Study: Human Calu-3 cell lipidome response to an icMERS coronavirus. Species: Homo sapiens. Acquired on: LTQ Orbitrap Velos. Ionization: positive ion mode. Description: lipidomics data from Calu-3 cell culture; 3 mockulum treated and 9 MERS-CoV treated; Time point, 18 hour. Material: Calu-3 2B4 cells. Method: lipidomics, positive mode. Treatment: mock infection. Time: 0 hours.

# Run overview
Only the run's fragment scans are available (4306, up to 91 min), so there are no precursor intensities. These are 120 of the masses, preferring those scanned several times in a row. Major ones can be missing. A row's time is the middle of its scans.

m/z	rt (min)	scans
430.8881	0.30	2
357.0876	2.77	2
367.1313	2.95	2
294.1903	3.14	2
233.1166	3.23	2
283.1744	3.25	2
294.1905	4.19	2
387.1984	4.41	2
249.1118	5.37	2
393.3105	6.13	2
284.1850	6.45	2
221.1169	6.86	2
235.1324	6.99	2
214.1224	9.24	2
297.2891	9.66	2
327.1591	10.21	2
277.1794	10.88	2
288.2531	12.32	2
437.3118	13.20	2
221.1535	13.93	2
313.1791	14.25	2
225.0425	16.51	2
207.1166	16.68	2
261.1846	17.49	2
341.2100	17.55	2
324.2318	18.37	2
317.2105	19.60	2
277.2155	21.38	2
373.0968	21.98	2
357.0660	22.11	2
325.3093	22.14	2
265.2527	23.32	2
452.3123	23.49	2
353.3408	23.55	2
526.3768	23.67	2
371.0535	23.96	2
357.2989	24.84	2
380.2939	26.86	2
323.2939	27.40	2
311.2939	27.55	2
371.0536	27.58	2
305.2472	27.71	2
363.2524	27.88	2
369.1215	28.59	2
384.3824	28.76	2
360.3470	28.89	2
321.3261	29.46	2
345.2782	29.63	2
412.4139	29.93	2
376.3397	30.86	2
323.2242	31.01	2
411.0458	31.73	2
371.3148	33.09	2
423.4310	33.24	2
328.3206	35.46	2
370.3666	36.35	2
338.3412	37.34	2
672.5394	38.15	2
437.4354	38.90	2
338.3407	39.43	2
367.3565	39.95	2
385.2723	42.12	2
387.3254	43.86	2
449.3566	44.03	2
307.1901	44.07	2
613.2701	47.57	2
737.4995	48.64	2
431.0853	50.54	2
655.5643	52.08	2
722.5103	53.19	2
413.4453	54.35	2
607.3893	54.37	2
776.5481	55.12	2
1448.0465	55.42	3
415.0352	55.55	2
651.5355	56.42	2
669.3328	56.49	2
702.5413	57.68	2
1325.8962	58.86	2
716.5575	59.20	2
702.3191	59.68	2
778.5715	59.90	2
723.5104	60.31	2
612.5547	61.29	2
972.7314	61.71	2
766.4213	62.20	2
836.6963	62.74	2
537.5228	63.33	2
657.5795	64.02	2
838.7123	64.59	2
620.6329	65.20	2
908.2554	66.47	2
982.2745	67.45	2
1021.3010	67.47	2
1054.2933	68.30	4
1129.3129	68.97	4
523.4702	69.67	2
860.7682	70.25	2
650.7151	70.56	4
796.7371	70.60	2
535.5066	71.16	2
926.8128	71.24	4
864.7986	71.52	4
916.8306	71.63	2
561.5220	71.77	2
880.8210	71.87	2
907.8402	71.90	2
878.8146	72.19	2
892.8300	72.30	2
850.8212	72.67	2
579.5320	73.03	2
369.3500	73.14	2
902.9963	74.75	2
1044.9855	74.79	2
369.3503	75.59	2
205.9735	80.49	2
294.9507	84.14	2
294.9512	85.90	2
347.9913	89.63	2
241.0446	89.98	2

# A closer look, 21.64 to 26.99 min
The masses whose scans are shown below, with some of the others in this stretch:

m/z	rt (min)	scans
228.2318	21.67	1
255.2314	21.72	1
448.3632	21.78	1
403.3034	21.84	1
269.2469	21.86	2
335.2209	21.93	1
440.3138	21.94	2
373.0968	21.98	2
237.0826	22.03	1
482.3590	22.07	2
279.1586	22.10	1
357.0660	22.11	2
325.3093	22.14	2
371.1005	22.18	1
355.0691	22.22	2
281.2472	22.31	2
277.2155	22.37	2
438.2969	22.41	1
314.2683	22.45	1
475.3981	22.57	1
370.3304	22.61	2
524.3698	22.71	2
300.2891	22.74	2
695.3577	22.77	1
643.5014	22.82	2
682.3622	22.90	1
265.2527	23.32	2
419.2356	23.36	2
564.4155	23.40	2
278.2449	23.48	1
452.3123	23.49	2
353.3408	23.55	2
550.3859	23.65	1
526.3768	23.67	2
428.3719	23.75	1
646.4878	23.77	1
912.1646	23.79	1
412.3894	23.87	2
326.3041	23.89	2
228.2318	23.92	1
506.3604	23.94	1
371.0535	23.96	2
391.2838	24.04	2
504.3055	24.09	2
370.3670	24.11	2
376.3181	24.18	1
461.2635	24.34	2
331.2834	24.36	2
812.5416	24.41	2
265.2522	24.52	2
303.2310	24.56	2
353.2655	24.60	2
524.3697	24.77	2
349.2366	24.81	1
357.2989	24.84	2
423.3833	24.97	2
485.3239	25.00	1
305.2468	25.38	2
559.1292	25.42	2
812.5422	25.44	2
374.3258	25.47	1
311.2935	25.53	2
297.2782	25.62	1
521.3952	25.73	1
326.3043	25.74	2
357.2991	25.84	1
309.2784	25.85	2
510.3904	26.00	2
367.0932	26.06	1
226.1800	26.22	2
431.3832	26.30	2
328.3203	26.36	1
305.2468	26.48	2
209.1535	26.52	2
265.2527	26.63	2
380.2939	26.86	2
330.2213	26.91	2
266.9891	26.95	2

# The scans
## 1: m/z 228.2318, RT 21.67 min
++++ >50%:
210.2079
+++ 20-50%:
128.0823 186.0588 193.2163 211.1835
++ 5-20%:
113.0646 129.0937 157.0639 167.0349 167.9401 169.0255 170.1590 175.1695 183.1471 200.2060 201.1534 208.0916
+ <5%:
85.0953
Ion formula probably C14H30NO+. This scan alone may not settle the call.

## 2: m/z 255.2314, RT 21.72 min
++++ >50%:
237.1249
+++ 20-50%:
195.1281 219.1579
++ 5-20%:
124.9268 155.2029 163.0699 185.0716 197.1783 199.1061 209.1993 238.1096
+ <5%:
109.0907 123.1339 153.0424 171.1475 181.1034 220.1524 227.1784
Ion formula probably C16H31O2+. Some main peaks are unassigned, so the spectrum may be mixed.

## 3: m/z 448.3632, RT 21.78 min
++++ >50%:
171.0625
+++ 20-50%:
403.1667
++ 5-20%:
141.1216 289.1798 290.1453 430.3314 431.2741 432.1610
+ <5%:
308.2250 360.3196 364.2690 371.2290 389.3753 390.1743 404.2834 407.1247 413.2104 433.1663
Ion formula probably C24H50NO6+. This scan alone may not settle the call. Some main peaks are unassigned, so the spectrum may be mixed.

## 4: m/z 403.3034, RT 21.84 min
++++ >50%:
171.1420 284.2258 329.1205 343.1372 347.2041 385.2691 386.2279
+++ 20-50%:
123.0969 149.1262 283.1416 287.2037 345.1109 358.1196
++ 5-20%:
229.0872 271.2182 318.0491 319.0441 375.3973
Ion formula probably C22H43O6+. This scan alone may not settle the call. Some main peaks are unassigned, so the spectrum may be mixed.

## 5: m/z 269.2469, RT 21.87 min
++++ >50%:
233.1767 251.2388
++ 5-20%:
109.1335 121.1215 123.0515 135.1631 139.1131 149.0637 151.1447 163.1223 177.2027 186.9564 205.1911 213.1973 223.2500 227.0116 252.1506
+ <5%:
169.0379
Ion formula C17H33O2+; adduct and structure open. This scan alone may not settle the call.

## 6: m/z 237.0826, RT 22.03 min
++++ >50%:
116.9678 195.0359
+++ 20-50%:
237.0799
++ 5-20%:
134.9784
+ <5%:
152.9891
Reads as inorganic or metal-containing ion.

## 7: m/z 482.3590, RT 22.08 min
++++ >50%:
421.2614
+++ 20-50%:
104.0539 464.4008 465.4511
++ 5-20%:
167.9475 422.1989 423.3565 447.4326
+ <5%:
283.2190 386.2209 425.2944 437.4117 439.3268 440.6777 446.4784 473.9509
Ion formula C24H53NO6P+; adduct and structure open. This scan alone may not settle the call. Some main peaks are unassigned, so the spectrum may be mixed.

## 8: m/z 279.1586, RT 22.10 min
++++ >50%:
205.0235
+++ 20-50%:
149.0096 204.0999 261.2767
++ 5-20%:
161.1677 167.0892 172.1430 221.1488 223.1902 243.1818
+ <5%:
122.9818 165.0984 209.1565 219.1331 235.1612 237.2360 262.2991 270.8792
Ion formula C16H23O4+; adduct and structure open. This scan alone may not settle the call. Some main peaks are unassigned, so the spectrum may be mixed.

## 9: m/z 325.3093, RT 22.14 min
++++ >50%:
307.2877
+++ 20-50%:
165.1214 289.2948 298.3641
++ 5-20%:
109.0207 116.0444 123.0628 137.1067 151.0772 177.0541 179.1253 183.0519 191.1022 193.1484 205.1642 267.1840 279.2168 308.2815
Ion formula C21H41O2+; adduct and structure open. This scan alone may not settle the call. Some main peaks are unassigned, so the spectrum may be mixed.

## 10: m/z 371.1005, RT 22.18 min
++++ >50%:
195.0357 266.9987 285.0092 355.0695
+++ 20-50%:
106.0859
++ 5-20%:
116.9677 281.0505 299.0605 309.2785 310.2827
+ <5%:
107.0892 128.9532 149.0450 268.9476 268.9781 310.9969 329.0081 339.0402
Reads as siloxane background ion.

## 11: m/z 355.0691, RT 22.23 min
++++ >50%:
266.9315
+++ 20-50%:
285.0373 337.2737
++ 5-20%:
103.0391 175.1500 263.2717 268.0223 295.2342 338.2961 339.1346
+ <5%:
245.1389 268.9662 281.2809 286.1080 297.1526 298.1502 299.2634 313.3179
Reads as siloxane background ion. This scan alone may not settle the call.

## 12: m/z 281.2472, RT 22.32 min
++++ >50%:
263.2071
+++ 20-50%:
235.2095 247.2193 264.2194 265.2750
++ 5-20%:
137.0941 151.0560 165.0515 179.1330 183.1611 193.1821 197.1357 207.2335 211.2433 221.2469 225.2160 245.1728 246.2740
Ion formula C18H33O2+; adduct and structure open. This scan alone may not settle the call. Some main peaks are unassigned, so the spectrum may be mixed.

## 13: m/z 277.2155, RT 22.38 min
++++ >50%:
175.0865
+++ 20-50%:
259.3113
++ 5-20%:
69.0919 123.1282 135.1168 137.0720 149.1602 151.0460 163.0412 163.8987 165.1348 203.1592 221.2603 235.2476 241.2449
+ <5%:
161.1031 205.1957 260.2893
Ion formula C18H29O2+; adduct and structure open. This scan alone may not settle the call.

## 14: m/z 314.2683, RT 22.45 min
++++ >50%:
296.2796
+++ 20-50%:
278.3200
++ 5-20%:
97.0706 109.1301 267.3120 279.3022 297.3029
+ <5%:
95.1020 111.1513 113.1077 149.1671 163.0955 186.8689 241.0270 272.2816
Ion formula probably C18H36NO3+. Some main peaks are unassigned, so the spectrum may be mixed.

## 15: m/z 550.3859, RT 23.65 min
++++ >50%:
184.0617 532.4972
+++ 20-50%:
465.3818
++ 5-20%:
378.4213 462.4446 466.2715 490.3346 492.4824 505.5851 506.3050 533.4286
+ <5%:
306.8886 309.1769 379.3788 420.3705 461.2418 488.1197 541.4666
Ion formula C28H57NO7P+; adduct and structure open. This scan alone may not settle the call.

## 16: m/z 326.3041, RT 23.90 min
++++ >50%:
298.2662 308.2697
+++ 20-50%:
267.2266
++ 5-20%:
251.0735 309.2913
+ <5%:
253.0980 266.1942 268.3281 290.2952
Ion formula probably C20H40NO2+. Some main peaks are unassigned, so the spectrum may be mixed.

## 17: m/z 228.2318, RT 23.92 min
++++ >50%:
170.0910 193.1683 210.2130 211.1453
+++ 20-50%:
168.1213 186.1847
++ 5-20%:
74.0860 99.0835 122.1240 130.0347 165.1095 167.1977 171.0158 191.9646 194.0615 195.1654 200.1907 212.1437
Ion formula probably C14H30NO+. Some main peaks are unassigned, so the spectrum may be mixed.

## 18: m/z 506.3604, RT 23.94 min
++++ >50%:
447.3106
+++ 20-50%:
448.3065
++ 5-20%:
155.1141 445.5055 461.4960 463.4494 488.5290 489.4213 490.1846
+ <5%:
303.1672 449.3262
Likely the lipid LPC O-18:2 (C26H52NO6P, [M+H]+). This scan alone may not settle the call.

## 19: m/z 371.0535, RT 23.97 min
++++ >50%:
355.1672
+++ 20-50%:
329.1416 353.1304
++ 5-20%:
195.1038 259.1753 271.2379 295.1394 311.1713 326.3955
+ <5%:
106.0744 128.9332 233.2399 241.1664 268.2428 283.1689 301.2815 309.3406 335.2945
Reads as metal adduct ion. This scan alone may not settle the call.

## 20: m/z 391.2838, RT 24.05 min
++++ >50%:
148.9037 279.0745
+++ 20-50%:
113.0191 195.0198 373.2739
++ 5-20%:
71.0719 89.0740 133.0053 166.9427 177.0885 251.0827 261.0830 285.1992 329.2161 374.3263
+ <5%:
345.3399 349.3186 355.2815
Ion formula probably C24H39O4+. Some main peaks are unassigned, so the spectrum may be mixed.

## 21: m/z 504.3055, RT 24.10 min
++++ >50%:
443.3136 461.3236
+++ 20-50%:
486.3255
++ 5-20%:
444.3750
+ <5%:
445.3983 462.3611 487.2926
Ion formula C23H48NNaO7P+; adduct and structure open. This scan alone may not settle the call. Some main peaks are unassigned, so the spectrum may be mixed.

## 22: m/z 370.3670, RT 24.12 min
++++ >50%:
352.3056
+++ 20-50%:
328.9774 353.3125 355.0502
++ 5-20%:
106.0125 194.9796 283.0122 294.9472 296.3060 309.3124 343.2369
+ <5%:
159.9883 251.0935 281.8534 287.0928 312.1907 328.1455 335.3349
Ion formula probably C23H48NO2+. Some main peaks are unassigned, so the spectrum may be mixed.

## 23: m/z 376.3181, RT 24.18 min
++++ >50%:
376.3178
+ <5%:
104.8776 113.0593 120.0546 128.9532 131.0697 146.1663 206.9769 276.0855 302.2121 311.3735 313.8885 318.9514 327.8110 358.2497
Ion formula probably C22H43NNaO2+. Another ion of the same compound would help confirm this.

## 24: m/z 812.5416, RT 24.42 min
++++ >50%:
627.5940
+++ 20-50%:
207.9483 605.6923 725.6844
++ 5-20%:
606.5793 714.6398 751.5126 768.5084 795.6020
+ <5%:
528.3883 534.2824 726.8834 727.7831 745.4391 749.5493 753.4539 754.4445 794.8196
Ion formula probably C44H79NO10P+.

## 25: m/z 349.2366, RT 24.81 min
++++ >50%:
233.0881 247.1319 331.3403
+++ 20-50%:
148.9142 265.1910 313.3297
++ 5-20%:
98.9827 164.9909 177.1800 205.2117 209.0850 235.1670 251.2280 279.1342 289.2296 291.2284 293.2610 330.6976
Ion formula probably C21H33O4+. Some main peaks are unassigned, so the spectrum may be mixed.

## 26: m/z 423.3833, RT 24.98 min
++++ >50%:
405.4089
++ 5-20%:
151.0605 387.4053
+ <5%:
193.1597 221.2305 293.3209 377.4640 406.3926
Ion formula C27H51O3+; adduct and structure open. This scan alone may not settle the call. Some main peaks are unassigned, so the spectrum may be mixed.

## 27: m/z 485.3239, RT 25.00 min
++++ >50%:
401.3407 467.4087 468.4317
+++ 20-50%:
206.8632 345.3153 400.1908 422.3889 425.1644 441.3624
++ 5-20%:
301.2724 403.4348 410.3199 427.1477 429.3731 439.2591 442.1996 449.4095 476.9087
Ion formula probably C30H45O5+.

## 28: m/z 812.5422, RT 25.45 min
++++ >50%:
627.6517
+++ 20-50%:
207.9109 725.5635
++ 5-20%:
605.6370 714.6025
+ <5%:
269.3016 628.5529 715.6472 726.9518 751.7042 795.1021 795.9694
Ion formula probably C44H79NO10P+. Some main peaks are unassigned, so the spectrum may be mixed.

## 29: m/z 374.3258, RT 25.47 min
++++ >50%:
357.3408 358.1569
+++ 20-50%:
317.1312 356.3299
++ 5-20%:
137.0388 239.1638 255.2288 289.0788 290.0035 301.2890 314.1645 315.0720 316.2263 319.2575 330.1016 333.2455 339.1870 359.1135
Ion formula probably C21H44NO4+. Some main peaks are unassigned, so the spectrum may be mixed.

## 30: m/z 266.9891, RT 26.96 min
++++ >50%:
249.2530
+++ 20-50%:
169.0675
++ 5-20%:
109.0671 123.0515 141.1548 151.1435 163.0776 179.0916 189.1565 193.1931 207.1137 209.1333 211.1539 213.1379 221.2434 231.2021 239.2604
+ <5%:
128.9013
Reads as inorganic or metal-containing ion. This scan alone may not settle the call.

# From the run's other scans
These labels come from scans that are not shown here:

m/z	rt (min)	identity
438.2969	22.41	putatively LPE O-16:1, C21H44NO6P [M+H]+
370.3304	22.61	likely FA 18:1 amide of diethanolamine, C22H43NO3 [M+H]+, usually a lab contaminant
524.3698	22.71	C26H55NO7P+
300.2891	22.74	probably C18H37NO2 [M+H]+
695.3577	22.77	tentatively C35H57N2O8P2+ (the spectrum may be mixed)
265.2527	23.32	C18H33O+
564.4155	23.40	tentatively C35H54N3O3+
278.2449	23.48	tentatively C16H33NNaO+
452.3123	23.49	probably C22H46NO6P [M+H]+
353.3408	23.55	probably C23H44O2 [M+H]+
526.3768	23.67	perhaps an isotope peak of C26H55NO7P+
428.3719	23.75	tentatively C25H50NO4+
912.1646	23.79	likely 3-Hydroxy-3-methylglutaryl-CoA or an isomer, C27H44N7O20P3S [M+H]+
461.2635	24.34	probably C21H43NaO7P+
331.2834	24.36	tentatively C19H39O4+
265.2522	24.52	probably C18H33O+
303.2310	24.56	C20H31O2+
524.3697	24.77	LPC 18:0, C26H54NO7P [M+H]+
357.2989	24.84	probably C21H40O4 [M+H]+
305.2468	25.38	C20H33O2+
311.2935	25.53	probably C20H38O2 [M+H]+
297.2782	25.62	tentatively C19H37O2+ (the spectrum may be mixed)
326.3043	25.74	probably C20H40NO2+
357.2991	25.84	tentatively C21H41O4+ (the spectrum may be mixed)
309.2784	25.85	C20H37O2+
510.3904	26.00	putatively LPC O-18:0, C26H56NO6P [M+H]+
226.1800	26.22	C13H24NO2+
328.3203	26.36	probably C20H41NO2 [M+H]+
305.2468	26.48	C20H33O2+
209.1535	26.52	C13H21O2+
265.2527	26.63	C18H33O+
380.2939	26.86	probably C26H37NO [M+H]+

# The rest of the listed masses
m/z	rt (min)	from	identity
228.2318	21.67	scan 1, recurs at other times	tentatively C14H30NO+ (perhaps background, or a peak's tail)
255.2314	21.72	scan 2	tentatively C16H31O2+ (the spectrum may be mixed)
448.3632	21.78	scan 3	tentatively C24H50NO6+ (the spectrum may be mixed)
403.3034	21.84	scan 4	tentatively C22H43O6+ (the spectrum may be mixed)
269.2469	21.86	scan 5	probably C17H33O2+
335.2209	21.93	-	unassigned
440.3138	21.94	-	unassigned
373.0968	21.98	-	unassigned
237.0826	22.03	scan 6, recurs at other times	probably an inorganic or metal-containing ion (perhaps background, or a peak's tail)
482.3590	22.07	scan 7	probably C24H53NO6P+ (the spectrum may be mixed)
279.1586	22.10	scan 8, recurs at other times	probably C16H23O4+ (the spectrum may be mixed) (perhaps background, or a peak's tail)
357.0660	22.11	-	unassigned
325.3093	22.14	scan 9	probably C21H41O2+ (the spectrum may be mixed)
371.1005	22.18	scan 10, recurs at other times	probably a siloxane background ion (perhaps background, or a peak's tail)
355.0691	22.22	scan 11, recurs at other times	probably a siloxane background ion (perhaps background, or a peak's tail)
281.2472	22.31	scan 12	probably C18H33O2+ (the spectrum may be mixed)
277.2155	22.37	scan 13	probably C18H29O2+
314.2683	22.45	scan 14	tentatively C18H36NO3+ (the spectrum may be mixed)
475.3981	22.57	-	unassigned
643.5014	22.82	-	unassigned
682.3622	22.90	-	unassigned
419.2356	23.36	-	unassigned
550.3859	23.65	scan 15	probably C28H57NO7P+
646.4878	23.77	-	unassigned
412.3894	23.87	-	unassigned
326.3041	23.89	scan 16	tentatively C20H40NO2+ (the spectrum may be mixed)
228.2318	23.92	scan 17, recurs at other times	tentatively C14H30NO+ (the spectrum may be mixed) (perhaps background, or a peak's tail)
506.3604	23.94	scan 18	likely LPC O-18:2, C26H52NO6P [M+H]+
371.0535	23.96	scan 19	probably a metal adduct ion
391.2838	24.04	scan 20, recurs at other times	tentatively C24H39O4+ (the spectrum may be mixed) (perhaps background, or a peak's tail)
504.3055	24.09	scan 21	probably C23H48NNaO7P+ (the spectrum may be mixed)
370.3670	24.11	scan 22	tentatively C23H48NO2+ (the spectrum may be mixed)
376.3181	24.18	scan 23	tentatively C22H43NNaO2+
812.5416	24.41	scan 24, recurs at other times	tentatively C44H79NO10P+ (perhaps background, or a peak's tail)
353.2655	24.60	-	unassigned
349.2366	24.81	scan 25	tentatively C21H33O4+ (the spectrum may be mixed)
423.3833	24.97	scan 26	probably C27H51O3+ (the spectrum may be mixed)
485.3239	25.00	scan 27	tentatively C30H45O5+
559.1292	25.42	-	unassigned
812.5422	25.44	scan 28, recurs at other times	tentatively C44H79NO10P+ (the spectrum may be mixed) (perhaps background, or a peak's tail)
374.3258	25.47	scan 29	tentatively C21H44NO4+ (the spectrum may be mixed)
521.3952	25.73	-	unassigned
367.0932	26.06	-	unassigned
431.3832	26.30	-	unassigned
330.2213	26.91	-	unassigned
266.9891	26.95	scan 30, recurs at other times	probably an inorganic or metal-containing ion (perhaps background, or a peak's tail)